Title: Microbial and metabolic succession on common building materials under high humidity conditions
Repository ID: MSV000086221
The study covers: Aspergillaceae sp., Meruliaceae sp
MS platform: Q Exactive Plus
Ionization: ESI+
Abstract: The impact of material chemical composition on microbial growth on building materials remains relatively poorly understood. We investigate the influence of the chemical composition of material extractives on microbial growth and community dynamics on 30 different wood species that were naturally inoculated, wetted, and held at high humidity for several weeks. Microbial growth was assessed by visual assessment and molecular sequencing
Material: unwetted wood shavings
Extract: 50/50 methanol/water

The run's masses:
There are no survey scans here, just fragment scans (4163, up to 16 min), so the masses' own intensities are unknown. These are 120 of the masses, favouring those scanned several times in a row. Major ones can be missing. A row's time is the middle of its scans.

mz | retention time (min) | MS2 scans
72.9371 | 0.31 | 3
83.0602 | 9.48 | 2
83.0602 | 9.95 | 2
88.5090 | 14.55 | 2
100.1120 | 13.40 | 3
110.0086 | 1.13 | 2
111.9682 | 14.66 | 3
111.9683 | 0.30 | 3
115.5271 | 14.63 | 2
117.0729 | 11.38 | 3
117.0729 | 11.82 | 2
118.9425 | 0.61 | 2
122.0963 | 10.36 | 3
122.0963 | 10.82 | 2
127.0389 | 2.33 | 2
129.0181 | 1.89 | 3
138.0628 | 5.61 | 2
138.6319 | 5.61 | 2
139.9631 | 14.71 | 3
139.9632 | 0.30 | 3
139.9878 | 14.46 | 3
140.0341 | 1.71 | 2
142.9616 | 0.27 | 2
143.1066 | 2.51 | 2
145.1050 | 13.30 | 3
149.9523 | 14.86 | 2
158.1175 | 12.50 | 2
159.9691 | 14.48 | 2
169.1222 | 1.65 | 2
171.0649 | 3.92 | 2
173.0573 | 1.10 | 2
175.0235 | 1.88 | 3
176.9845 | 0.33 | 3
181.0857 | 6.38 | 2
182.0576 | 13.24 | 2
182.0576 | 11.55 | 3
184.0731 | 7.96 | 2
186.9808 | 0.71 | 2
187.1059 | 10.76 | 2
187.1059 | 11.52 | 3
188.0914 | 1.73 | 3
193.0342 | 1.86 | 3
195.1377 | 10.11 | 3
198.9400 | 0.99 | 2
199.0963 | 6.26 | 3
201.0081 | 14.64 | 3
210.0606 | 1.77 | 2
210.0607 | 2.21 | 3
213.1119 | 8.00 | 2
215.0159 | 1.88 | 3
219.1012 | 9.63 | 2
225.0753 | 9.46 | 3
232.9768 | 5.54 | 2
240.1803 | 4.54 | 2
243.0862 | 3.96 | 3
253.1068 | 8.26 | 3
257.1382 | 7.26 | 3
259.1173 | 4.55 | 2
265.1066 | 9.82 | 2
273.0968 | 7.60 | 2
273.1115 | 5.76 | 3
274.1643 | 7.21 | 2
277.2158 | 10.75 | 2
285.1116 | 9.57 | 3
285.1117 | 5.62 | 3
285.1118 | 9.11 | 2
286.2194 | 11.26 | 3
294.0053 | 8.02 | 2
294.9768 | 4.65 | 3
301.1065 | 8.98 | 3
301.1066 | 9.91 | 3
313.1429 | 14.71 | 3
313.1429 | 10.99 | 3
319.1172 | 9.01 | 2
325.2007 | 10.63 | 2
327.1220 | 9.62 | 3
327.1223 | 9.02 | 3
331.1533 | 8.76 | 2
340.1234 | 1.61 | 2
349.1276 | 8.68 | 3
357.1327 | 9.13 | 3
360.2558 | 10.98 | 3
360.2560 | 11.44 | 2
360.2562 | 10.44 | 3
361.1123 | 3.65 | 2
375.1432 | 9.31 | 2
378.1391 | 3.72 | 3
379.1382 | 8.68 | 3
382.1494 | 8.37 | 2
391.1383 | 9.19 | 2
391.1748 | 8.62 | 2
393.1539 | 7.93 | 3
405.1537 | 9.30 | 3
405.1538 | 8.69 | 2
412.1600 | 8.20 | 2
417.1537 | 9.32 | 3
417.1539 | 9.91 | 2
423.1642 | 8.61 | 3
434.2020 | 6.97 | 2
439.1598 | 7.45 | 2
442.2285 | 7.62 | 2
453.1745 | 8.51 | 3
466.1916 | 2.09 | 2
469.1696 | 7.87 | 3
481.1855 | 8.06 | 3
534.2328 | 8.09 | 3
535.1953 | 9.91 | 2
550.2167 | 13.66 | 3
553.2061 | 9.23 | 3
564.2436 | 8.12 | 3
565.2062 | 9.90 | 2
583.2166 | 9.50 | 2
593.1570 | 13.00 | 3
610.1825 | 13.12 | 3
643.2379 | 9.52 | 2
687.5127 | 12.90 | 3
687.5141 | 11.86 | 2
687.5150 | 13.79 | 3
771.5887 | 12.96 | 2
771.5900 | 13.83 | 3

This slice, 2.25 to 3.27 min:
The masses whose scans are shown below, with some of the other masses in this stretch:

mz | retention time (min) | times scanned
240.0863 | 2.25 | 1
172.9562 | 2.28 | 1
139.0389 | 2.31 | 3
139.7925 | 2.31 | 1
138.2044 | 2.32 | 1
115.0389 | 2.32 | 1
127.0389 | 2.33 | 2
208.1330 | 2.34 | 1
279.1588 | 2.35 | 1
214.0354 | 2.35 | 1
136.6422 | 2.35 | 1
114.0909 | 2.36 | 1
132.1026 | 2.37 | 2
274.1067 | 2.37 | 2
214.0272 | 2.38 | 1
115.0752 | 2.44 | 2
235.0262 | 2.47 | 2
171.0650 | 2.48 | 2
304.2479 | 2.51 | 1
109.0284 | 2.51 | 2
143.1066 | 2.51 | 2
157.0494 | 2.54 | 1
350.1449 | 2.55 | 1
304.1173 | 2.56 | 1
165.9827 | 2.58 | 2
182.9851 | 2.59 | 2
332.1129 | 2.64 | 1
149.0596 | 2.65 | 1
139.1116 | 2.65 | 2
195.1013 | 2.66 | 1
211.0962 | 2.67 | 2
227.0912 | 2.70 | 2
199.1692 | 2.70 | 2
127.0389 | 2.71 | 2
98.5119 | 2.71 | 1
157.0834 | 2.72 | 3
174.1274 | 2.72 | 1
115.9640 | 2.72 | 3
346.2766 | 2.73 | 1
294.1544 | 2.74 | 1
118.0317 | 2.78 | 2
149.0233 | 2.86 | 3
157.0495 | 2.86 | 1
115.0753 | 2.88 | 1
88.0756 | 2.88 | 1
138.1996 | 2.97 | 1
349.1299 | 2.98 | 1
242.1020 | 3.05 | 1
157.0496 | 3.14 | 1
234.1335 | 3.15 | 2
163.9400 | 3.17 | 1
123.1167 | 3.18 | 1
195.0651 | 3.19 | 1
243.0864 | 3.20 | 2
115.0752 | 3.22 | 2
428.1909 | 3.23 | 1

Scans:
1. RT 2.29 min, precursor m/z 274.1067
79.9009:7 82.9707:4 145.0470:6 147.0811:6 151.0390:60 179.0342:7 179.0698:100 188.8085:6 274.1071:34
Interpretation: Tentative formulas, best first: C15H16NO4+ 0.84. The first would be C15H15NO4 as [M+H]+. Assuming C15H16NO4+: fragments: 179.0698 C10H11O3+, 151.0390 C8H7O3+.

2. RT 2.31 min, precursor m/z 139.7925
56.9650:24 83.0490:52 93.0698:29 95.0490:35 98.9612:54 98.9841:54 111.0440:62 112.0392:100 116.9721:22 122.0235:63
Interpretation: No confident match or formula.

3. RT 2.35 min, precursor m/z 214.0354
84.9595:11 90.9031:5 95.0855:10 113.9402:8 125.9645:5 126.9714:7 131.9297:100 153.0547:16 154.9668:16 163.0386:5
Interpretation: Unknown.

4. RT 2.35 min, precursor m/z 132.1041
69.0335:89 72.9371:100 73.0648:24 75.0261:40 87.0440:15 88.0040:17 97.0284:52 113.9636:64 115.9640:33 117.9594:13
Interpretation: Assigned product ions: 87.0440 C4H7O2+, 73.0648 C4H9O+, 69.0335 C4H5O+. Best ion formula, uncertain: C6H14NO2+. Some main peaks are unassigned, so the spectrum may be mixed.

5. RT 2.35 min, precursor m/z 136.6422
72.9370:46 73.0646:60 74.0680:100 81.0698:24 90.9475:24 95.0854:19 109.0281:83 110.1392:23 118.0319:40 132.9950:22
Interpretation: No confident match or formula.

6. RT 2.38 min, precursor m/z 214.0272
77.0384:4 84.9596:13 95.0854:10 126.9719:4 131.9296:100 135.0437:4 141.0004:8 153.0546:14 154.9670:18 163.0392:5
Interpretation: Low-mass fragments fit 153.0546 C8H9O3+.

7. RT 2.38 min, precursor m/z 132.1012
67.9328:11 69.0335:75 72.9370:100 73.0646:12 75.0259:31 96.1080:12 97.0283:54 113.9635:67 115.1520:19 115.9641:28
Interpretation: Best ion formula, uncertain: C6H14NO2+. A better scan would help confirm this. Some main peaks are unassigned, so the spectrum may be mixed.

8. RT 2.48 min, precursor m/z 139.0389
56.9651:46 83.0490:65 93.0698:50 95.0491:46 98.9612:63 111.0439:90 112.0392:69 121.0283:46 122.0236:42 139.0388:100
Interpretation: Precursor loses H2O to 121.0283, CO to 111.0439, CO2 to 95.0491. Ion C7H7O3+, likely [M+H]+ of C7H6O3; structure open.

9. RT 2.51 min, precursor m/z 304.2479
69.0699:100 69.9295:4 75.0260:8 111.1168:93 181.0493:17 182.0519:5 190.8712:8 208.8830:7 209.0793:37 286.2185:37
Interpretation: Tentatively 2,2,4-Trimethyl-1,3-pentadienol diisobutyrate, CC(C)C(=O)OCC(C)(C)C(OC(=O)C(C)C)C(C)C or a related isomer (C16H30O4, [M+NH4]+). A better scan would help confirm this. Estimated probability 0.54.
Structure candidates for C16H30O4 [M+NH4]+, most likely first: 2,2,4-Trimethyl-1,3-pentadienol diisobutyrate, CC(C)C(=O)OCC(C)(C)C(OC(=O)C(C)C)C(C)C (0.43); none of these (0.57)

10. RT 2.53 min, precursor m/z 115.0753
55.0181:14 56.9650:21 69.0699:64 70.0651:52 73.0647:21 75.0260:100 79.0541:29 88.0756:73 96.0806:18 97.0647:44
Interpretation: Precursor loses H2O to 97.0647, 2 H2O to 79.0541, C2H2O to 73.0647, CH2O2 to 69.0699. Low-mass fragments fit 97.0647 C6H9O+, 73.0647 C4H9O+, 70.0651 C4H8N+, 69.0699 C5H9+, 55.0181 C3H3O+.

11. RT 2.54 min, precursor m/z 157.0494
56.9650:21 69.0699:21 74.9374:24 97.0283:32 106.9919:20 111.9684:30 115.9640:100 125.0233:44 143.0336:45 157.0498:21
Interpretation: Precursor loses CH4O to 125.0233, C2H4O2 to 97.0283. Ion C7H9O4+, likely [M+H]+ of C7H8O4; structure open.

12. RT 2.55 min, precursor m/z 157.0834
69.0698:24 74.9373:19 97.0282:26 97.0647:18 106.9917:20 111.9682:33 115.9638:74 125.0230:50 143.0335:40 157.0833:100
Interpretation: The ion is C6H14NaO3+. Another ion of the same compound would help confirm this. Some main peaks are unassigned, so the spectrum may be mixed.

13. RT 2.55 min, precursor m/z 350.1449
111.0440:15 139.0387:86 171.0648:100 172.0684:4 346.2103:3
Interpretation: Ion C14H24NO9+, likely [M+NH4]+ of C14H20O9; structure open. Estimated probability 0.99.
Structure candidates for C14H20O9 [M+NH4]+, most likely first: Koaburaside, COc1cc(OC2OC(CO)C(O)C(O)C2O)cc(OC)c1O (0.23); Leonuriside A, COc1cc(O)cc(OC)c1OC1OC(CO)C(O)C(O)C1O (0.10); COc1ccc(O)c(OC2OC(CO)C(O)C(O)C2O)c1OC (0.05); none of these (0.62)

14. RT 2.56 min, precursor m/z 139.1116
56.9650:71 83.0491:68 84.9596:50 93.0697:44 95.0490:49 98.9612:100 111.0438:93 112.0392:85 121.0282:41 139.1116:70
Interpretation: Precursor loses C2H6O to 93.0697, C4H8 to 83.0491. The ion is C9H15O+. Some main peaks are unassigned, so the spectrum may be mixed.

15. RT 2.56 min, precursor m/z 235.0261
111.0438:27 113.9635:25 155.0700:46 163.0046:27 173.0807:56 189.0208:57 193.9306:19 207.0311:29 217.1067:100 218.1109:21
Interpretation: Precursor loses CO to 207.0311, CH2O2 to 189.0208, SO3 to 155.0700. Low-mass fragments fit 155.0700 C8H11O3+, 111.0438 C6H7O2+.

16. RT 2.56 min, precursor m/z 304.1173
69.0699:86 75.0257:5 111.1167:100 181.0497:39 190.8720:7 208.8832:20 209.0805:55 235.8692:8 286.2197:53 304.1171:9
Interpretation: Likely metal adduct ion. Estimated probability 0.55.

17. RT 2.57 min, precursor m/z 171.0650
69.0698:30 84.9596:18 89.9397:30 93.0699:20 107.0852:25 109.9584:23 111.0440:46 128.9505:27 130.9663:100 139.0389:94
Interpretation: Precursor loses CH4O to 139.0389, C2H4O2 to 111.0440. Fragments: 139.0389 C7H7O3+, 111.0440 C6H7O2+, 93.0699 C7H9+, 69.0698 C5H9+. Ion C8H11O4+, likely [M+H]+ of C8H10O4; structure open.

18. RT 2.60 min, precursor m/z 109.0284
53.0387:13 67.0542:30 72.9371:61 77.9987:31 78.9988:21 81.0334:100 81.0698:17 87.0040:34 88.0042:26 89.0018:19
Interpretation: Precursor loses CO to 81.0334. The ion is C6H5O2+. Some main peaks are unassigned, so the spectrum may be mixed.

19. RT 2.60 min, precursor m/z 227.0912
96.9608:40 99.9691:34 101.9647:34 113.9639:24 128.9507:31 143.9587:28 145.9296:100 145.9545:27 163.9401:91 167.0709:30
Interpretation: Precursor loses C2H4O2 to 167.0709. Ion C11H15O5+, likely [M+H]+ of C11H14O5; structure open. Some main peaks are unassigned, so the spectrum may be mixed.

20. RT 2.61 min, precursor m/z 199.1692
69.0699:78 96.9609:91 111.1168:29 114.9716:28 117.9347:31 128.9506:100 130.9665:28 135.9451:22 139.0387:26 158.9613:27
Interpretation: Assigned product ions: 111.1168 C8H15+, 69.0699 C5H9+. Ion C12H23O2+, likely [M+H]+ of C12H22O2; structure open. Some main peaks are unassigned, so the spectrum may be mixed.

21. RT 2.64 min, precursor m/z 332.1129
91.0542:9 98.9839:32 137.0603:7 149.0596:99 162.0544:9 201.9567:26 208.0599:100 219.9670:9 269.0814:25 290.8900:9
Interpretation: Ion C17H18NO6+, likely [M+H]+ of C17H17NO6; structure open. Estimated probability 0.77.

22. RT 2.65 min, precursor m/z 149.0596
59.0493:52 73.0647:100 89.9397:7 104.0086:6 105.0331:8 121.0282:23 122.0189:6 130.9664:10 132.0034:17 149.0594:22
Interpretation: Precursor loses C2H4 to 121.0282. Assigned product ions: 121.0282 C7H5O2+, 105.0331 C7H5O+. The ion is C9H9O2+.

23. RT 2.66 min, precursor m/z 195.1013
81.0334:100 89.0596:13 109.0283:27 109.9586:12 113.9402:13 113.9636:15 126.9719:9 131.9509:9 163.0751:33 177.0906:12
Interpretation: Precursor loses H2O to 177.0906, CH4O to 163.0751. Ion C11H15O3+, likely [M+H]+ of C11H14O3; structure open. Estimated probability 0.81.

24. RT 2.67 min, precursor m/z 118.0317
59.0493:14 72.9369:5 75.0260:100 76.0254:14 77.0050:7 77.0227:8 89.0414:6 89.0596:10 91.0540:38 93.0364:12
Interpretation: Likely aluminium adduct ion: AlC2H7N2O2+. Estimated probability 0.63.

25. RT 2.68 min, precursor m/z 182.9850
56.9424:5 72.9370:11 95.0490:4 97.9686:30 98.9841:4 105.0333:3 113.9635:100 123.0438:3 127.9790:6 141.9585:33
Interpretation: Likely inorganic or metal-containing ion. Estimated probability 0.80.

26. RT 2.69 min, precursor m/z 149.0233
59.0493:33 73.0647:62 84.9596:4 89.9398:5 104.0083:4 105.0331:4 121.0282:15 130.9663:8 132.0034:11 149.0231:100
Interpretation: Precursor loses CO to 121.0282. The ion is C8H5O3+. May be an in-source fragment.

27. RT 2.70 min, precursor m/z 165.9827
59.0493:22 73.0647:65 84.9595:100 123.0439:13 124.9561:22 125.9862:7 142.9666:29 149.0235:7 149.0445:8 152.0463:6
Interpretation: Likely inorganic or metal-containing ion. A better scan would help confirm this. Estimated probability 0.78.

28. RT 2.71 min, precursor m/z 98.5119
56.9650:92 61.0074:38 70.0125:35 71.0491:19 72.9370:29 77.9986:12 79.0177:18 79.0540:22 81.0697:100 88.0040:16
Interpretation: No annotation.

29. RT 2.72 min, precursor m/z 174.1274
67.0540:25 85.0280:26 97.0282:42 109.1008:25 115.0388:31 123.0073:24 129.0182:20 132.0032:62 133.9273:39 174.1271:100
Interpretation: Best ion formula, uncertain: C12H16N+. This spectrum alone may not be enough to confirm it. Some main peaks are unassigned, so the spectrum may be mixed.

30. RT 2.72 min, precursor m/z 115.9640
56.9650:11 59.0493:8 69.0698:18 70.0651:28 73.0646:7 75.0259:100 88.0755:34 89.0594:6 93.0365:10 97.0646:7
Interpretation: Unassigned.

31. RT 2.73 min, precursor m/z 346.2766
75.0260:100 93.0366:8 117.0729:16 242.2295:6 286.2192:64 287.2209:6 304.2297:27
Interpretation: Precursor loses C3H6 to 304.2297. Tentative formulas, best first: C19H40NO2S+ 0.88. The first would be C19H39NO2S as [M+H]+. Assuming C19H40NO2S+: assigned ions: 304.2297 C16H34NO2S+, 286.2192 C16H32NOS+, 117.0729 C6H13S+, 75.0260 C3H7S+.

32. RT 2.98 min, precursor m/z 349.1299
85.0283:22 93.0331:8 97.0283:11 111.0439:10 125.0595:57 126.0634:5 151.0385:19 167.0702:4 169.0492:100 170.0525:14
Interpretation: Likely metal adduct ion. Estimated probability 0.54.

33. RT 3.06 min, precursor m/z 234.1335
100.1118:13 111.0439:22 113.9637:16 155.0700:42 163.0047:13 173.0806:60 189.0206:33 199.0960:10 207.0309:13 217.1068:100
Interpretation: Precursor loses NH3 to 217.1068. [M+NH4]+ of C10H16O5; best candidate, uncertain: Lactone G (AA-DEG), O=C1CCCCC(=O)OCCOCCO1. Estimated probability 0.53.
Structure candidates for C10H16O5 [M+NH4]+, most likely first: Lactone G (AA-DEG), O=C1CCCCC(=O)OCCOCCO1 (0.53); none of these (0.47)

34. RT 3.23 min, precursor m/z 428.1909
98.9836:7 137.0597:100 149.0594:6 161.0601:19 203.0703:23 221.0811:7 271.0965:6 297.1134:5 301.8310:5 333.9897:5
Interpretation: Tentatively COc1cc(C(O)C(CO)Oc2ccc(C(O)C(O)CO)cc2OC)ccc1O or a related isomer (C20H26O9, [M+NH4]+). Estimated probability 0.51.
Structure candidates for C20H26O9 [M+NH4]+, most likely first: COc1cc(C(O)C(CO)Oc2ccc(C(O)C(O)CO)cc2OC)ccc1O (0.31); none of these (0.69)

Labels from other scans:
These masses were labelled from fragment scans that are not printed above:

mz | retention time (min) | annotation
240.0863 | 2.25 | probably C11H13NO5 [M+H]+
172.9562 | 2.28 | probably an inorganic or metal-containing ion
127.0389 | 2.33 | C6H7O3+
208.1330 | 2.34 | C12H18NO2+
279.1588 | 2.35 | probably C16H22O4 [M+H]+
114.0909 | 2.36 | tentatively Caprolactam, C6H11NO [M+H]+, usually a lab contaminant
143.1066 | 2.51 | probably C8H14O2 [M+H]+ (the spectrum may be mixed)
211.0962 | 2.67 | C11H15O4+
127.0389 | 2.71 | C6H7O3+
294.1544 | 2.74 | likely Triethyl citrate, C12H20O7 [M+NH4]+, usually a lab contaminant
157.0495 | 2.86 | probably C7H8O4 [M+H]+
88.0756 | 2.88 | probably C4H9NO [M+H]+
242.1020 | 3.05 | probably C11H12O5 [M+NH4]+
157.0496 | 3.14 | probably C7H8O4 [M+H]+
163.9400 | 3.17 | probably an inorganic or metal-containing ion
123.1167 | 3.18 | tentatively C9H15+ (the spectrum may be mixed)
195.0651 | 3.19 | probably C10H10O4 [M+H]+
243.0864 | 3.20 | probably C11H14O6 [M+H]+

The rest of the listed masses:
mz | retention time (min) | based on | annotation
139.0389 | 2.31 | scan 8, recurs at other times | probably C7H6O3 [M+H]+ (perhaps background, or a peak's tail)
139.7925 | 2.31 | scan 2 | unassigned
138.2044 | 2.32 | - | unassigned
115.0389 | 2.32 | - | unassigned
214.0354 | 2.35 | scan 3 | unassigned
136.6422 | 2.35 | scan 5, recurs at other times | unassigned (perhaps background, or a peak's tail)
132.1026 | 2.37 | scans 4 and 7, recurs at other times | tentatively C6H14NO2+ (the spectrum may be mixed) (perhaps background, or a peak's tail)
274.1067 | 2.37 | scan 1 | unassigned
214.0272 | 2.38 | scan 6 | unassigned
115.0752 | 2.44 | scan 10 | unassigned
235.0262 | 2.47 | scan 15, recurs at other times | unassigned (perhaps background, or a peak's tail)
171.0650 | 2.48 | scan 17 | probably C8H10O4 [M+H]+
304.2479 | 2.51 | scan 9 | tentatively 2,2,4-Trimethyl-1,3-pentadienol diisobutyrate or an isomer, C16H30O4 [M+NH4]+, usually a lab contaminant
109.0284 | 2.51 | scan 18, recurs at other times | probably C6H5O2+ (the spectrum may be mixed) (perhaps background, or a peak's tail)
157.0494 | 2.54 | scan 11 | probably C7H8O4 [M+H]+
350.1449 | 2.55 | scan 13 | probably C14H20O9 [M+NH4]+
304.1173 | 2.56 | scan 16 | probably a metal adduct ion
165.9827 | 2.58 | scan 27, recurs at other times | probably an inorganic or metal-containing ion (perhaps background, or a peak's tail)
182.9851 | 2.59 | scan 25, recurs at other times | probably an inorganic or metal-containing ion (perhaps background, or a peak's tail)
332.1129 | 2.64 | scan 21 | probably C17H17NO6 [M+H]+
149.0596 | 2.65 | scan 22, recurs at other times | probably C9H9O2+ (perhaps background, or a peak's tail)
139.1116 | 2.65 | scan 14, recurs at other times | probably C9H15O+ (the spectrum may be mixed) (perhaps background, or a peak's tail)
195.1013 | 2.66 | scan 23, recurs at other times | probably C11H14O3 [M+H]+ (perhaps background, or a peak's tail)
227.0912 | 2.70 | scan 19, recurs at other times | probably C11H14O5 [M+H]+ (the spectrum may be mixed) (perhaps background, or a peak's tail)
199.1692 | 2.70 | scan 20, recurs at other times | probably C12H22O2 [M+H]+ (the spectrum may be mixed) (perhaps background, or a peak's tail)
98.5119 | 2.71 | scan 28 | unassigned
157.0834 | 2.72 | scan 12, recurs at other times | probably C6H14NaO3+ (the spectrum may be mixed) (perhaps background, or a peak's tail)
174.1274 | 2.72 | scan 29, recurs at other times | tentatively C12H16N+ (the spectrum may be mixed) (perhaps background, or a peak's tail)
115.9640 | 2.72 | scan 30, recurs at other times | unassigned (perhaps background, or a peak's tail)
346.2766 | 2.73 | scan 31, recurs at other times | unassigned (perhaps background, or a peak's tail)
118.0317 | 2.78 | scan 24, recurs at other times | probably an aluminium adduct ion (perhaps background, or a peak's tail)
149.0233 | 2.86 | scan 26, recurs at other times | probably C8H5O3+ (perhaps background, or a peak's tail)
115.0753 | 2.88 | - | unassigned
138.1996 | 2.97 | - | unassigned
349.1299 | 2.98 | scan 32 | probably a metal adduct ion
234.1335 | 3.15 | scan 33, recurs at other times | tentatively Lactone G (AA-DEG), C10H16O5 [M+NH4]+, usually a lab contaminant (perhaps background, or a peak's tail)
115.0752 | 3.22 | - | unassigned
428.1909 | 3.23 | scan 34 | tentatively COc1cc(C(O)C(CO)Oc2ccc(C(O)C(O)CO)cc2OC)ccc1O or an isomer, C20H26O9 [M+NH4]+